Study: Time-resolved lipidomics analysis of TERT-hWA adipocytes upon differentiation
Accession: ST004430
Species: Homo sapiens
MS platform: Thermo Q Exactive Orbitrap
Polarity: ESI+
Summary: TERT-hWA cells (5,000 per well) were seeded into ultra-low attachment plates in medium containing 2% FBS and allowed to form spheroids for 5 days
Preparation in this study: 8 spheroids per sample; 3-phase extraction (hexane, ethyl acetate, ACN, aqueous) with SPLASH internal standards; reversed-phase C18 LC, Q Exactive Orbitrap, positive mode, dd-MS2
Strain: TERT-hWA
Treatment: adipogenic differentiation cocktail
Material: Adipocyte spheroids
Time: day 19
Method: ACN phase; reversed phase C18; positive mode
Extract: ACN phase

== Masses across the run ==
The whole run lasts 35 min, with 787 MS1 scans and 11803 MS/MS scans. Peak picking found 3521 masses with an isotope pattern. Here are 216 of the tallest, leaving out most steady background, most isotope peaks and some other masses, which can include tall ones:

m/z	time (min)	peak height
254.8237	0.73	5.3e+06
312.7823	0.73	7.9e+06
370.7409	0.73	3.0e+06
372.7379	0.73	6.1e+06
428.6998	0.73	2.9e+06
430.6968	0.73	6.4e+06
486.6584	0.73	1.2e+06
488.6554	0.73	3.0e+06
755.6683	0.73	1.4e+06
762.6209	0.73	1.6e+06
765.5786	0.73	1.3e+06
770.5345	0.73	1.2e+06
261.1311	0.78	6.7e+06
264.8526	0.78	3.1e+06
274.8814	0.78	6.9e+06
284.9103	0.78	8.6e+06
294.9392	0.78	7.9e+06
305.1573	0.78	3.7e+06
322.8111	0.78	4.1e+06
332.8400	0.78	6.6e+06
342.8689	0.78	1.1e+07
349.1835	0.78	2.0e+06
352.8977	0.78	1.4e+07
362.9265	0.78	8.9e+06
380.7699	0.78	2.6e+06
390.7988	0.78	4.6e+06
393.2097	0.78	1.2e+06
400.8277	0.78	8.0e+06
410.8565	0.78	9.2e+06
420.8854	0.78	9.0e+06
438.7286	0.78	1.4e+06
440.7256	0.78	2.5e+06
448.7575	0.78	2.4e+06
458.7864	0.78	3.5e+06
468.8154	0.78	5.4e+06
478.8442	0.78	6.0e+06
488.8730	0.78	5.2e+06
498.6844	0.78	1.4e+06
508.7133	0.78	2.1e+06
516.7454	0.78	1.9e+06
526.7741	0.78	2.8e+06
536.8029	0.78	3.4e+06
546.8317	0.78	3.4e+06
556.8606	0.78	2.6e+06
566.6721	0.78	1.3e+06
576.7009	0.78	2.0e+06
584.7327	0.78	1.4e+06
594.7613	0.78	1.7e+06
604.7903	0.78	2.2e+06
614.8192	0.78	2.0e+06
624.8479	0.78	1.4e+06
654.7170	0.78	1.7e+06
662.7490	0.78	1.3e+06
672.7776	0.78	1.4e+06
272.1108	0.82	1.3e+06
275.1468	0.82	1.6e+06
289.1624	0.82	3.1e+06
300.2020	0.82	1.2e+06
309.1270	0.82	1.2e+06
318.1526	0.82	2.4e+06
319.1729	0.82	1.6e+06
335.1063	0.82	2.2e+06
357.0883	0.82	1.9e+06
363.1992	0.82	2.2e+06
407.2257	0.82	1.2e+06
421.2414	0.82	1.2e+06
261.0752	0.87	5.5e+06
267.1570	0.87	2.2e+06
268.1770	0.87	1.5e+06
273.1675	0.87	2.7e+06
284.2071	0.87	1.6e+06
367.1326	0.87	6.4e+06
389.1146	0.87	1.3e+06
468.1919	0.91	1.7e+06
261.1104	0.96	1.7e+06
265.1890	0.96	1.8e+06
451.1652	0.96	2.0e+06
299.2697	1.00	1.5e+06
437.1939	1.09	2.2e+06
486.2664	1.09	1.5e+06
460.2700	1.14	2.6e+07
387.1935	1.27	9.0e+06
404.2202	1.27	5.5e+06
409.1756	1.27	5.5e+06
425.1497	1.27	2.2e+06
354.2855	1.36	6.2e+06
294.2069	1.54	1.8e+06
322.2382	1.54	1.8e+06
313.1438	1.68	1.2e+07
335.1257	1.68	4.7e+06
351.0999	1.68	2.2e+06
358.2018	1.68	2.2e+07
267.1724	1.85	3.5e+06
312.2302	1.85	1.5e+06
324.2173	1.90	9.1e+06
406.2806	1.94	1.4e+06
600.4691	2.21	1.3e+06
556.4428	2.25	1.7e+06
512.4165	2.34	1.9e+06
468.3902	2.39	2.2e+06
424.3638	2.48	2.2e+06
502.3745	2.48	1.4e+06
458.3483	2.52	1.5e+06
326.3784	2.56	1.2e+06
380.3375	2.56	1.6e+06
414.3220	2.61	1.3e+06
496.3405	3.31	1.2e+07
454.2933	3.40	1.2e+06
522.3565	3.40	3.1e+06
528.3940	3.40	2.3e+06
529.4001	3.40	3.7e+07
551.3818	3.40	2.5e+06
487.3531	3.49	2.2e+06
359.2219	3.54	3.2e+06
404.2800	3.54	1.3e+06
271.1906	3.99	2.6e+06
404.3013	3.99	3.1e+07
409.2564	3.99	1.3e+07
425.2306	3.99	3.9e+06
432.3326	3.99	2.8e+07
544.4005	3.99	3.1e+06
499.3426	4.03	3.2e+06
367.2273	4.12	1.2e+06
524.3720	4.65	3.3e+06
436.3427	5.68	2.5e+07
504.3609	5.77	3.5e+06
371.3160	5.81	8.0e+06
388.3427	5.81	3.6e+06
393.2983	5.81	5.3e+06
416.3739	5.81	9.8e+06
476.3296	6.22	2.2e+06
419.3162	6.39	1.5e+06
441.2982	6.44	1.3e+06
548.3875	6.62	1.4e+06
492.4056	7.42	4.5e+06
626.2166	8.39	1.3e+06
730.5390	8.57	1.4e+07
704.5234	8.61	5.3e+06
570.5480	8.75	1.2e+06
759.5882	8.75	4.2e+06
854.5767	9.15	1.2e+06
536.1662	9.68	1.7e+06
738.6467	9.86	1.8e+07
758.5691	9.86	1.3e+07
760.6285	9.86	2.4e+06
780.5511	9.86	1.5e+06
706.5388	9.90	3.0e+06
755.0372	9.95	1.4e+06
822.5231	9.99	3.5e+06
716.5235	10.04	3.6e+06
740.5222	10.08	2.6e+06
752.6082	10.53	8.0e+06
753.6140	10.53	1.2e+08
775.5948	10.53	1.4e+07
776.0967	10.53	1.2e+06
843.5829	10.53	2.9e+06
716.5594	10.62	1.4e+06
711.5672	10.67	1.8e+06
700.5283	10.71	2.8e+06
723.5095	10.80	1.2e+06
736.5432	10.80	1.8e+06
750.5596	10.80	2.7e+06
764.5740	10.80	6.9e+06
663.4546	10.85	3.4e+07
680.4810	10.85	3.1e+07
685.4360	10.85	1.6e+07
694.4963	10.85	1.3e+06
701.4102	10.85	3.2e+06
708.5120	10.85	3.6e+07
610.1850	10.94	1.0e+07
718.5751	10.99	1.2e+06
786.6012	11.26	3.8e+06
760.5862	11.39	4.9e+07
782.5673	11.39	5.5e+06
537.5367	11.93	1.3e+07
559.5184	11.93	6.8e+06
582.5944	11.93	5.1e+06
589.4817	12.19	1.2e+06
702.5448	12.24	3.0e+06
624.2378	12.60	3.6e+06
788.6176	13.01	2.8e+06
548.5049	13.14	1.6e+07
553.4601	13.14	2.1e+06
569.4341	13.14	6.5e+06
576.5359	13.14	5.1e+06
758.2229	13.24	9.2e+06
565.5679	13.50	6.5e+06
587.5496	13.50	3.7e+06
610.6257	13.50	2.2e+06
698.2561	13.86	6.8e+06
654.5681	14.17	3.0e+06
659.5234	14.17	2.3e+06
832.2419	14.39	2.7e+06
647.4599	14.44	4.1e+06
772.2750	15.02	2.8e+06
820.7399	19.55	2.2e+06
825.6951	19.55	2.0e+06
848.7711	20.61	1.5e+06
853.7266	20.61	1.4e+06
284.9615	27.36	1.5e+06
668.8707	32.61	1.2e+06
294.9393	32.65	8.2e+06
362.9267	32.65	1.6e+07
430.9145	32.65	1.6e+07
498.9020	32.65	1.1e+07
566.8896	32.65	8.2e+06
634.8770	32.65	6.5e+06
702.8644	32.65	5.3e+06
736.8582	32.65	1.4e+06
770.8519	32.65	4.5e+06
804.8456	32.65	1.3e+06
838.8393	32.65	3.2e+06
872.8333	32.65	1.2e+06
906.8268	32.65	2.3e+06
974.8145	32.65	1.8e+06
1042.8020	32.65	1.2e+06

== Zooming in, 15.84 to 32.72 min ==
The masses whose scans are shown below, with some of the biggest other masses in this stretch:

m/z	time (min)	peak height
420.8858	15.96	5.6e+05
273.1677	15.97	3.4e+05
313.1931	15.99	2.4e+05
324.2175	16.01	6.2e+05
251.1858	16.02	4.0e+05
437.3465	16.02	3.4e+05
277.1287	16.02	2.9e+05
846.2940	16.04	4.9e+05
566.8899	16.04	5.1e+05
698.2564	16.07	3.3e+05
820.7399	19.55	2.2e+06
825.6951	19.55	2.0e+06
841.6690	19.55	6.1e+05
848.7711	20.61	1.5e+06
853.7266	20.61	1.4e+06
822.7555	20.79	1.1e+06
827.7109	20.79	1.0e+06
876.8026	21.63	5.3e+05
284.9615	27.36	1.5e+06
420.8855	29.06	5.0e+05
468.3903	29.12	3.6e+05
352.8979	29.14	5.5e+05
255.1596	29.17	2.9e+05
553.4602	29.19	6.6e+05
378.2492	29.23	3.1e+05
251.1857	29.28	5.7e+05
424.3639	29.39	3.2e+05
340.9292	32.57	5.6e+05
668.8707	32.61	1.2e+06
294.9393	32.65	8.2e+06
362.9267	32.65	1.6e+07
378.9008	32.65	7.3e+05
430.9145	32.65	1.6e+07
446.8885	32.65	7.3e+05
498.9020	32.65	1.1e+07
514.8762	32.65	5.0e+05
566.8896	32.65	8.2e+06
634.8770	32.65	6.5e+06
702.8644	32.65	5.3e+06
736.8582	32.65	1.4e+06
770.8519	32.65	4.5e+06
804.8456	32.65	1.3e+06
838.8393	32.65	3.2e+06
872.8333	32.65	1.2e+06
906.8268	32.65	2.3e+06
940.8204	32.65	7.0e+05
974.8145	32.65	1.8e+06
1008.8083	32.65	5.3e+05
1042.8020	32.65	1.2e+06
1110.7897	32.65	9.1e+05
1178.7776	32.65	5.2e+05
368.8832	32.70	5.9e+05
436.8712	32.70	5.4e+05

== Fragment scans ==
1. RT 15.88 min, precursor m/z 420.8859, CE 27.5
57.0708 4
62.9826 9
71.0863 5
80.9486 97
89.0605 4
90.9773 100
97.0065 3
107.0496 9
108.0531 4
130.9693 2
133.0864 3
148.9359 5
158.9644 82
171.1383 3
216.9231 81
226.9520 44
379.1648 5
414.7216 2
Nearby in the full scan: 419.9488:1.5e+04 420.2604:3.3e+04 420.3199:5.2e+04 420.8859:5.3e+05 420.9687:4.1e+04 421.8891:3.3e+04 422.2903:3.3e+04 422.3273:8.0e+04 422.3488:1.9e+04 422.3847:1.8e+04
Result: Reads as inorganic or metal-containing ion. Estimated probability 0.80.

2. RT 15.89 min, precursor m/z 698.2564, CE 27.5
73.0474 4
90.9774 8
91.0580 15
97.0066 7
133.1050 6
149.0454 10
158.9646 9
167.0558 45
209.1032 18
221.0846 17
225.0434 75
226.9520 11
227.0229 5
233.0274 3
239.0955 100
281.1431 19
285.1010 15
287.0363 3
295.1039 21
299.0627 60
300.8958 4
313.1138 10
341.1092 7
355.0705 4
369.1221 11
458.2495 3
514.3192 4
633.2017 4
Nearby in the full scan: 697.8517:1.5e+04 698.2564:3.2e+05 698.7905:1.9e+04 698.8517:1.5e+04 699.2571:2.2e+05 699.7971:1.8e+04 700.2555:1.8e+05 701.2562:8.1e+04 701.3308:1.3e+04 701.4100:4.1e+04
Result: Reads as siloxane background ion. Estimated probability 0.95.

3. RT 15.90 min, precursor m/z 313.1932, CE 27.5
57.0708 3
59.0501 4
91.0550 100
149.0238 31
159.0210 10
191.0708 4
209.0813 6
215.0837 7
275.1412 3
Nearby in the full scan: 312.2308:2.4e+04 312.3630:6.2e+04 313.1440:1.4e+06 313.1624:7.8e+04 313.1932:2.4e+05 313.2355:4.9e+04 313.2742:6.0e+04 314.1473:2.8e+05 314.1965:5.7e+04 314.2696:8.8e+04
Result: Small ions: 91.0550 C7H7+. Often a marker: 91.0550 (benzyl or tropylium); isomers are possible. Ranked ion formulas (unconfirmed): C17H30O3P+, score 0.36. The spectrum may be mixed.

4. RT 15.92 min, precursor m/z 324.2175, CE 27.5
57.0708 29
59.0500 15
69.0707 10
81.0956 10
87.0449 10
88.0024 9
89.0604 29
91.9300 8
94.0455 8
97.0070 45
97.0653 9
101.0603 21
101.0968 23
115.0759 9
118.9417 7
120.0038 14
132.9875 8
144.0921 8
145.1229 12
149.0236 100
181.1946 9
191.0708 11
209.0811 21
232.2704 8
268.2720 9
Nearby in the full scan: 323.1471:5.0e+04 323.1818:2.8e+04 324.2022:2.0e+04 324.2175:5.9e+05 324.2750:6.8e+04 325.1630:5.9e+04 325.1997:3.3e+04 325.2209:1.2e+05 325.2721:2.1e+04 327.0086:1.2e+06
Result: Likely formula C18H26O4 ([M+NH4]+, ion C18H30NO4+). Estimated probability 0.71. Class: Benzene and substituted derivatives.
Structure candidates for C18H26O4 [M+NH4]+, most likely first: 2-O-heptyl 1-O-propyl benzene-1,2-dicarboxylate, CCCCCCCOC(=O)c1ccccc1C(=O)OCCC, p=16% | CCCOC(=O)c1ccccc1C(=O)OC(C(C)C)C(C)C, p=6% | 4-O-heptyl 1-O-propyl benzene-1,4-dicarboxylate, CCCCCCCOC(=O)c1ccc(C(=O)OCCC)cc1, p=5% | 3-O-heptyl 1-O-propyl benzene-1,3-dicarboxylate, CCCCCCCOC(=O)c1cccc(C(=O)OCCC)c1, p=3% | not listed, p=70%
Fragment ions: 57.0708: C4H9+ | 59.0500: C3H7O+ | 69.0707: C5H9+ | 87.0449: C4H7O2+ | 97.0653: C6H9O+ | 101.0603: C5H9O2+ | 101.0968: C6H13O+ | 115.0759: C6H11O2+ | 145.1229: C8H17O2+ loss of C10H13NO2 | 149.0236: C8H5O3+ | 181.1946: C13H25+ loss of C5H5NO4 | 209.0811: C11H13O4+ loss of C7H17N

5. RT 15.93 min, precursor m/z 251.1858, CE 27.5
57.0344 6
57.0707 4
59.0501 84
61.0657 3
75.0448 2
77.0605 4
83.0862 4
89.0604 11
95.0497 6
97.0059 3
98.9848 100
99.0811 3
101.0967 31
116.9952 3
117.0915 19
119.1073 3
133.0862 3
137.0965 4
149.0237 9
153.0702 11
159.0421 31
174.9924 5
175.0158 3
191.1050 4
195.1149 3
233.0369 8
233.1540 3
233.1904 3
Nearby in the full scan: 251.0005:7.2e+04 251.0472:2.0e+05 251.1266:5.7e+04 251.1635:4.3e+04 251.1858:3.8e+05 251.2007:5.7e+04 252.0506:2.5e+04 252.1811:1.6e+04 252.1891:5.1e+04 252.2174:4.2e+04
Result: Likely formula C12H26O5 ([M+H]+, ion C12H27O5+). Estimated probability 0.98. Class: Organooxygen compounds. The spectrum may be mixed.
Structure candidates for C12H26O5 [M+H]+, most likely first: Tetrapropylene glycol, CC(O)COC(C)COC(C)COC(C)CO, p=31% | 1-[2-[2-(2-hydroxypropoxy)propoxy]propoxy]propan-2-ol, CC(O)COCC(C)OCC(C)OCC(C)O, p=6% | 3-[3-[3-(3-hydroxypropoxy)propoxy]propoxy]propan-1-ol, OCCCOCCCOCCCOCCCO, p=5% | CC(O)COC(C)COCC(C)OCC(C)O, p=3% | not listed, p=55%
Fragment ions: 57.0344: C3H5O+ | 57.0707: C4H9+ loss of C8H18O5 | 59.0501: C3H7O+ loss of C9H20O4 | 83.0862: C6H11+ | 89.0604: C4H9O2+ loss of C8H18O3 | 95.0497: C6H7O+ | 101.0967: C6H13O+ loss of C6H14O4 | 117.0915: C6H13O2+ loss of C6H14O3 | 137.0965: C9H13O+

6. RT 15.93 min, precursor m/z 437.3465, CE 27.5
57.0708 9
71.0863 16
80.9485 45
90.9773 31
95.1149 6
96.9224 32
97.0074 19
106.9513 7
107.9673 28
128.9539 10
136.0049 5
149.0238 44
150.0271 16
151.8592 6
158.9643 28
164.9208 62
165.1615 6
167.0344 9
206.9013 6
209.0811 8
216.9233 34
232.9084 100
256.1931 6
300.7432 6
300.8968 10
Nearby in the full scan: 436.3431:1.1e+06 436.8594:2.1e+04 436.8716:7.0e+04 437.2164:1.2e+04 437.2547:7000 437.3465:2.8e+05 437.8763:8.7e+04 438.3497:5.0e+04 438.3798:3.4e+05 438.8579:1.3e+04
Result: Ion formula C26H46NO4+; adduct and structure open. The selected precursor is its M+1 isotope peak.

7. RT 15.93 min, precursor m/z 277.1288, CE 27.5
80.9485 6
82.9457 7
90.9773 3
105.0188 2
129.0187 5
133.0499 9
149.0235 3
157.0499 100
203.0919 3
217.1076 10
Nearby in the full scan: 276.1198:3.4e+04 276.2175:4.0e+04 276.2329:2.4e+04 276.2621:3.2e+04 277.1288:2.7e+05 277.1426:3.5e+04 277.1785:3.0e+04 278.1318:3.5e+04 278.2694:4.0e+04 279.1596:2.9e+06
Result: Likely Triethyl citrate, CCOC(=O)CC(O)(CC(=O)OCC)C(=O)OCC (C12H20O7, [M+H]+). Estimated probability 0.88. Class: Carboxylic acids and derivatives.
Structure candidates for C12H20O7 [M+H]+, most likely first: Triethyl citrate, CCOC(=O)CC(O)(CC(=O)OCC)C(=O)OCC, p=88% | not listed, p=12%
Fragment ions: 129.0187: C5H5O4+ loss of C7H16O3 | 133.0499: C5H9O4+ loss of C7H12O3 | 157.0499: C7H9O4+ loss of C5H12O3 | 217.1076: C10H17O5+ loss of C2H4O2

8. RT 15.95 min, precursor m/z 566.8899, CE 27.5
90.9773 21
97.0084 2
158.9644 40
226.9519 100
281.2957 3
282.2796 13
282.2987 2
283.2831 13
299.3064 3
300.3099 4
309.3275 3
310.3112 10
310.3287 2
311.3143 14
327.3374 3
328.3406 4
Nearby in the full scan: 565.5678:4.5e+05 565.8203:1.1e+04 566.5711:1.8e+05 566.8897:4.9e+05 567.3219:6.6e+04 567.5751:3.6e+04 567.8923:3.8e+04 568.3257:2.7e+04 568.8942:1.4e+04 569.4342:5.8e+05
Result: Reads as salt cluster ion. Estimated probability 0.82.

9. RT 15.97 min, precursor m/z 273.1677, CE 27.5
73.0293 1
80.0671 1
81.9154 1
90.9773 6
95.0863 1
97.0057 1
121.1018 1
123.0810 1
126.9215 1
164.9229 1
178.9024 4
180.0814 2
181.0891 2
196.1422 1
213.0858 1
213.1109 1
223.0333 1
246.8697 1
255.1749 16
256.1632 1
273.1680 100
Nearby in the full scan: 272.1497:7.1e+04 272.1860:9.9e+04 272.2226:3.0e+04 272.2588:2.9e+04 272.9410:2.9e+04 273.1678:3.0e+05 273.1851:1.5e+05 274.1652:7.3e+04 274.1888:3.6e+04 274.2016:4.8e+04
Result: Ion formula C12H26NaO5+; adduct and structure open. Another ion of the same compound would help confirm this.

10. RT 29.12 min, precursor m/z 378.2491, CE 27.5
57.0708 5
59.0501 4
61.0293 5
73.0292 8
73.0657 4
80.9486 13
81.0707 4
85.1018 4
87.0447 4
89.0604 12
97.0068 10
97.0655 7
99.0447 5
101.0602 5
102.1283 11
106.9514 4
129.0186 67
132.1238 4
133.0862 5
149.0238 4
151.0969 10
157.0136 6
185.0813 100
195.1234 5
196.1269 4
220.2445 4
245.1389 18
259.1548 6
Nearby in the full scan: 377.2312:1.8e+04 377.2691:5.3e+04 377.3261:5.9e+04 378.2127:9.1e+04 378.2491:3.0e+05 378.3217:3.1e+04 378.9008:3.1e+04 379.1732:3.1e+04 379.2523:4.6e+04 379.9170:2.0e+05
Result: Likely Tributyl citrate, CCCCOC(=O)CC(O)(CC(=O)OCCCC)C(=O)OCCCC (C18H32O7, [M+NH4]+). Estimated probability 0.77. Class: Carboxylic acids and derivatives.
Structure candidates for C18H32O7 [M+NH4]+, most likely first: Tributyl citrate, CCCCOC(=O)CC(O)(CC(=O)OCCCC)C(=O)OCCCC, p=77% | tris(2-methylpropyl) 2-hydroxypropane-1,2,3-tricarboxylate, CC(C)COC(=O)CC(O)(CC(=O)OCC(C)C)C(=O)OCC(C)C, p=5% | not listed, p=18%
Fragment ions: 57.0708: C4H9+ (piece *CCCC) | 61.0293: C2H5O2+ | 73.0292: C3H5O2+ | 85.1018: C6H13+ | 87.0447: C4H7O2+ | 89.0604: C4H9O2+ | 97.0655: C6H9O+ | 99.0447: C5H7O2+ | 101.0602: C5H9O2+ (piece *C(=O)OCCCC) | 129.0186: C5H5O4+ | 133.0862: C6H13O3+ | 151.0969: C6H15O4+ | 157.0136: C6H5O5+ | 185.0813: C9H13O4+ | 195.1234: C8H19O5+ loss of C10H17NO2 | 245.1389: C12H21O5+ (piece *C(O)(CC(=O)OCCCC)C(=O)OCCCC) | 259.1548: C13H23O5+ loss of C5H13NO2

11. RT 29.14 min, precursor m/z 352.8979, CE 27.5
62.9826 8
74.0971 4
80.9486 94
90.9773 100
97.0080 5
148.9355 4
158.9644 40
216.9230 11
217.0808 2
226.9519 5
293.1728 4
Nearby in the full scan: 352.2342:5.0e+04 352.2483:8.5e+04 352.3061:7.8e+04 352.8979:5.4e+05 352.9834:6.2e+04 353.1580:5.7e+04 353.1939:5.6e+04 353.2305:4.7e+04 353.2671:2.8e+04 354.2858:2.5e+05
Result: Reads as inorganic or metal-containing ion. Estimated probability 0.80.

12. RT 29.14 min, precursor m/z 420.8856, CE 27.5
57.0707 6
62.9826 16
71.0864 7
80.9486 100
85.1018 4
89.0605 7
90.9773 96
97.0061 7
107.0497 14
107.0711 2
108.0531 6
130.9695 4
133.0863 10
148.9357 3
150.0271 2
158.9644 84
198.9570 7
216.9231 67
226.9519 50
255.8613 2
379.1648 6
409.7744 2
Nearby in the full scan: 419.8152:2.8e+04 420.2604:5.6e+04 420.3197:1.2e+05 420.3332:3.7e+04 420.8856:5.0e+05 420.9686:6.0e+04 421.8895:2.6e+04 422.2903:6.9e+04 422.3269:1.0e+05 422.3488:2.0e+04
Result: Reads as inorganic or metal-containing ion. Estimated probability 0.80.

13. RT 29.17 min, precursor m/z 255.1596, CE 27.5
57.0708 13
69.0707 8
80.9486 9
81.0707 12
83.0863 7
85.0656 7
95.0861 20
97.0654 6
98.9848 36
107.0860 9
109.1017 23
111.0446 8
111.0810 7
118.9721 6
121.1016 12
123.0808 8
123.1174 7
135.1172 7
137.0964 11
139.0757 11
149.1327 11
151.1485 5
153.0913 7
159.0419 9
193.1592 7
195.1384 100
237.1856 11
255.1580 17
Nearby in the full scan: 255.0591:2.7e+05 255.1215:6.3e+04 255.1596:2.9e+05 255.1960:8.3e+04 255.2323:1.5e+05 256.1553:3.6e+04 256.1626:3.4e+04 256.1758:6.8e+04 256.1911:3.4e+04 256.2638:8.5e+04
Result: Likely formula C14H22O4 ([M+H]+, ion C14H23O4+). Estimated probability 0.82. The spectrum may be mixed.
Fragment ions: 57.0708: C4H9+ loss of C10H14O4 | 69.0707: C5H9+ loss of C9H14O4 | 81.0707: C6H9+ loss of C8H14O4 | 83.0863: C6H11+ loss of C8H12O4 | 85.0656: C5H9O+ loss of C9H14O3 | 95.0861: C7H11+ loss of C7H12O4 | 97.0654: C6H9O+ loss of C8H14O3 | 107.0860: C8H11+ loss of C6H12O4 | 109.1017: C8H13+ loss of C6H10O4 | 111.0446: C6H7O2+ loss of C8H16O2 | 111.0810: C7H11O+ loss of C7H12O3 | 121.1016: C9H13+ loss of C5H10O4 | 123.0808: C8H11O+ loss of C6H12O3 | 123.1174: C9H15+ loss of C5H8O4 | 135.1172: C10H15+ loss of C4H8O4 | 137.0964: C9H13O+ loss of C5H10O3 | 139.0757: C8H11O2+ loss of C6H12O2 | 149.1327: C11H17+ loss of C3H6O4 | 151.1485: C11H19+ loss of C3H4O4 | 153.0913: C9H13O2+ loss of C5H10O2 | 193.1592: C13H21O+ loss of CH2O3 | 195.1384: C12H19O2+ loss of C2H4O2 | 255.1580: precursor

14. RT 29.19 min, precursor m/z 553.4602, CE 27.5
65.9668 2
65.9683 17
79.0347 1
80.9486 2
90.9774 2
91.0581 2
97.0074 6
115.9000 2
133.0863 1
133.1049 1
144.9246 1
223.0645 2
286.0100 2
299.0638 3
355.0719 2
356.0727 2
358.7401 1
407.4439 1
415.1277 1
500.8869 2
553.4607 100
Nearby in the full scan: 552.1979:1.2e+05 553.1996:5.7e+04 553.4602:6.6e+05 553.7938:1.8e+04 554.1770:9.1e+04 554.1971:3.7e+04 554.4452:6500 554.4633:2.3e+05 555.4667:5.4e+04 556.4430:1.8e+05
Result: Ion formula C35H62NaO3+; adduct and structure open. Another ion of the same compound would help confirm this.

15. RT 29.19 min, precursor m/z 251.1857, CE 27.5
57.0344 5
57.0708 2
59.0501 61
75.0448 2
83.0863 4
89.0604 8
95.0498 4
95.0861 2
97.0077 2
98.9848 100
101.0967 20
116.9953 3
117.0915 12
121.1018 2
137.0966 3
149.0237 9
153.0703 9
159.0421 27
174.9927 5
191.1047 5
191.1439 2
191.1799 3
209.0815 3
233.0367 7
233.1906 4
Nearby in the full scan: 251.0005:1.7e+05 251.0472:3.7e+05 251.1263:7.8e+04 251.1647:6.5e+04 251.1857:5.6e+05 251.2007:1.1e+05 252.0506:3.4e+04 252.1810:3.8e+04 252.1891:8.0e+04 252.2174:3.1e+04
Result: Likely formula C12H26O5 ([M+H]+, ion C12H27O5+). The spectrum may be mixed.

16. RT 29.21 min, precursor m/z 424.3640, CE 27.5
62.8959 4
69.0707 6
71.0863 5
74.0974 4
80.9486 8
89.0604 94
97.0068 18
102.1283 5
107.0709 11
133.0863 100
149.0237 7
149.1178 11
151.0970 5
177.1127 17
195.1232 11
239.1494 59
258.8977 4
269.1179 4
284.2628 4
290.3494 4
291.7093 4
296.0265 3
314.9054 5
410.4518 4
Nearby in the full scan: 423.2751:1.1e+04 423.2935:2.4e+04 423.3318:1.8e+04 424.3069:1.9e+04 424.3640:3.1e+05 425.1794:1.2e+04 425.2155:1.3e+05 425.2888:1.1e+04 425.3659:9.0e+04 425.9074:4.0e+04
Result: [M+NH4]+ of C22H46O6; probably Laureth-5, CCCCCCCCCCCCOCCOCCOCCOCCOCCO or a near isomer. Estimated probability 0.75. Class: Organooxygen compounds.
Structure candidates for C22H46O6 [M+NH4]+, most likely first: Laureth-5, CCCCCCCCCCCCOCCOCCOCCOCCOCCO, p=47% | CCCCCCCCCCC(C)OCCOCCOCCOCCOCCO, p=17% | CCCCCCCCCC(CC)OCCOCCOCCOCCOCCO, p=9% | CCCCCCCC(CCCC)OCCOCCOCCOCCOCCO, p=4% | not listed, p=23%
Fragment ions: 69.0707: C5H9+ | 71.0863: C5H11+ | 107.0709: C4H11O3+ | 149.1178: C7H17O3+ | 151.0970: C6H15O4+ | 195.1232: C8H19O5+ | 239.1494: C10H23O6+ loss of C12H27N

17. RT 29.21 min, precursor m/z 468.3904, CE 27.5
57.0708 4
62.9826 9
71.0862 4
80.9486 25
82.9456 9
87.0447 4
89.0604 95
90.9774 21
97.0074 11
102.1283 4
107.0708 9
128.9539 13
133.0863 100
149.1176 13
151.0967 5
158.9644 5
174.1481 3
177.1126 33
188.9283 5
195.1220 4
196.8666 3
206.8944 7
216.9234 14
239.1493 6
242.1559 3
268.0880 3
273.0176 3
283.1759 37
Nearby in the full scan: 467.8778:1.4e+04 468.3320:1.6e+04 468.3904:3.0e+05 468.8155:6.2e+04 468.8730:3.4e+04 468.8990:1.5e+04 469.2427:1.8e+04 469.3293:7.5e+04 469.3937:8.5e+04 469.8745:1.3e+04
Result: Likely formula C24H50O7 ([M+NH4]+, ion C24H54NO7+). Estimated probability 0.81. Class: Organooxygen compounds.
Structure candidates for C24H50O7 [M+NH4]+, most likely first: Hexaethylene glycol monododecyl ether, CCCCCCCCCCCCOCCOCCOCCOCCOCCOCCO, p=29% | not listed, p=71%
Fragment ions: 107.0708: C4H11O3+ | 149.1176: C7H17O3+ | 151.0967: C6H15O4+ | 239.1493: C10H23O6+ | 283.1759: C12H27O7+ loss of C12H27N

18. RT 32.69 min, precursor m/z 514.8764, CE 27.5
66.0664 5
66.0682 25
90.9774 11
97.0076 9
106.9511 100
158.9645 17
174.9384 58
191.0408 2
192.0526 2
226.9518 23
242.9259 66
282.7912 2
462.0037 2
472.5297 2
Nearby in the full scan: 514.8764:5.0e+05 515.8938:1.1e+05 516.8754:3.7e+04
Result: Reads as inorganic or metal-containing ion. Estimated probability 0.80.

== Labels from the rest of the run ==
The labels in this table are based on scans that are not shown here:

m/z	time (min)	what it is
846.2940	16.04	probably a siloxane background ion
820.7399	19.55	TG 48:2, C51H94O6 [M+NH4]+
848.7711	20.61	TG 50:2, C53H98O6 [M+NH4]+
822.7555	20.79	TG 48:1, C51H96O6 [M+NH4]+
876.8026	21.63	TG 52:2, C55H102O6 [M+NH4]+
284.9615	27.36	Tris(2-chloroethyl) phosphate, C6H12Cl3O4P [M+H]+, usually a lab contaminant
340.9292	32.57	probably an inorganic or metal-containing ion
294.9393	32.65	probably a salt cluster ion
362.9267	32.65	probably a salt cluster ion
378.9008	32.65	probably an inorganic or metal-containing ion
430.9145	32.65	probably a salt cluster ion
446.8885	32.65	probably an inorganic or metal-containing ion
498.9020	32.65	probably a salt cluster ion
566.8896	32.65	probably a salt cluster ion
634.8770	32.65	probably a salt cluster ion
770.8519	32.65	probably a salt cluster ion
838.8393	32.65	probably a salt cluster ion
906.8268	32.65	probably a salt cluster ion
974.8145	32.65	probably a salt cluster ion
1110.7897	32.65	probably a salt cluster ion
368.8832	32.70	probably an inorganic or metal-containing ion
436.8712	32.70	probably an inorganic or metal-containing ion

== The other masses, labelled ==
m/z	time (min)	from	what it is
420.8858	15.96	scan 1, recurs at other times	probably an inorganic or metal-containing ion (perhaps background, or a peak's tail)
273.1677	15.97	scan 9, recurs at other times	probably C12H26NaO5+ (perhaps background, or a peak's tail)
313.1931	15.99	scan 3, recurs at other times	unknown (perhaps background, or a peak's tail)
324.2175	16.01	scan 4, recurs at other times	probably C18H26O4 [M+NH4]+ (perhaps background, or a peak's tail)
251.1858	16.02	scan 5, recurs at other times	probably C12H26O5 [M+H]+ (the spectrum may be mixed) (perhaps background, or a peak's tail)
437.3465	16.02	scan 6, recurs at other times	perhaps an isotope peak of C26H46NO4+ (perhaps background, or a peak's tail)
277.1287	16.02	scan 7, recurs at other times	likely Triethyl citrate, C12H20O7 [M+H]+, usually a lab contaminant (perhaps background, or a peak's tail)
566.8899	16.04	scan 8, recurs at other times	probably a salt cluster ion (perhaps background, or a peak's tail)
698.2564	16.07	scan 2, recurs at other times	probably a siloxane background ion (perhaps background, or a peak's tail)
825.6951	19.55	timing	probably [M+Na]+ of the molecule that gives 820.7399 (TG 48:2)
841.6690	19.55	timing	probably [M+K]+ of the molecule that gives 820.7399 (TG 48:2)
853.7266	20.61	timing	probably [M+Na]+ of the molecule that gives 848.7711 (TG 50:2)
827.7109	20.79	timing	probably [M+Na]+ of the molecule that gives 822.7555 (TG 48:1)
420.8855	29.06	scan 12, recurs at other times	probably an inorganic or metal-containing ion (perhaps background, or a peak's tail)
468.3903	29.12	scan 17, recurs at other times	probably C24H50O7 [M+NH4]+ (perhaps background, or a peak's tail)
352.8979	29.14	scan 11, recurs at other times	probably an inorganic or metal-containing ion (perhaps background, or a peak's tail)
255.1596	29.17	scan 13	probably C14H22O4 [M+H]+ (the spectrum may be mixed)
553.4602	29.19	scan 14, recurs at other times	probably C35H62NaO3+ (perhaps background, or a peak's tail)
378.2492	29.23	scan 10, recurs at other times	likely Tributyl citrate, C18H32O7 [M+NH4]+, usually a lab contaminant (perhaps background, or a peak's tail)
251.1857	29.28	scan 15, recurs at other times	probably C12H26O5 [M+H]+ (the spectrum may be mixed) (perhaps background, or a peak's tail)
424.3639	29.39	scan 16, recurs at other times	likely Laureth-5 or an isomer, C22H46O6 [M+NH4]+, usually a lab contaminant (perhaps background, or a peak's tail)
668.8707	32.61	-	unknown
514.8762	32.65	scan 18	probably an inorganic or metal-containing ion
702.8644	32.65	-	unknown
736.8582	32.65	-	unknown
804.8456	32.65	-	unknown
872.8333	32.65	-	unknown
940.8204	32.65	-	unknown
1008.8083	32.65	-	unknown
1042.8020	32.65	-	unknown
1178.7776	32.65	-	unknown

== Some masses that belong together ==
- At 19.55 min, 3 masses probably come from one molecule, TG 48:2 (C51H94O6): 820.7399 [M+NH4]+, 825.6951 [M+Na]+ and 841.6690 [M+K]+.
- At 20.61 min, 2 masses probably come from one molecule, TG 50:2 (C53H98O6): 848.7711 [M+NH4]+ and 853.7266 [M+Na]+.
- At 20.79 min, 2 masses probably come from one molecule, TG 48:1 (C51H96O6): 822.7555 [M+NH4]+ and 827.7109 [M+Na]+.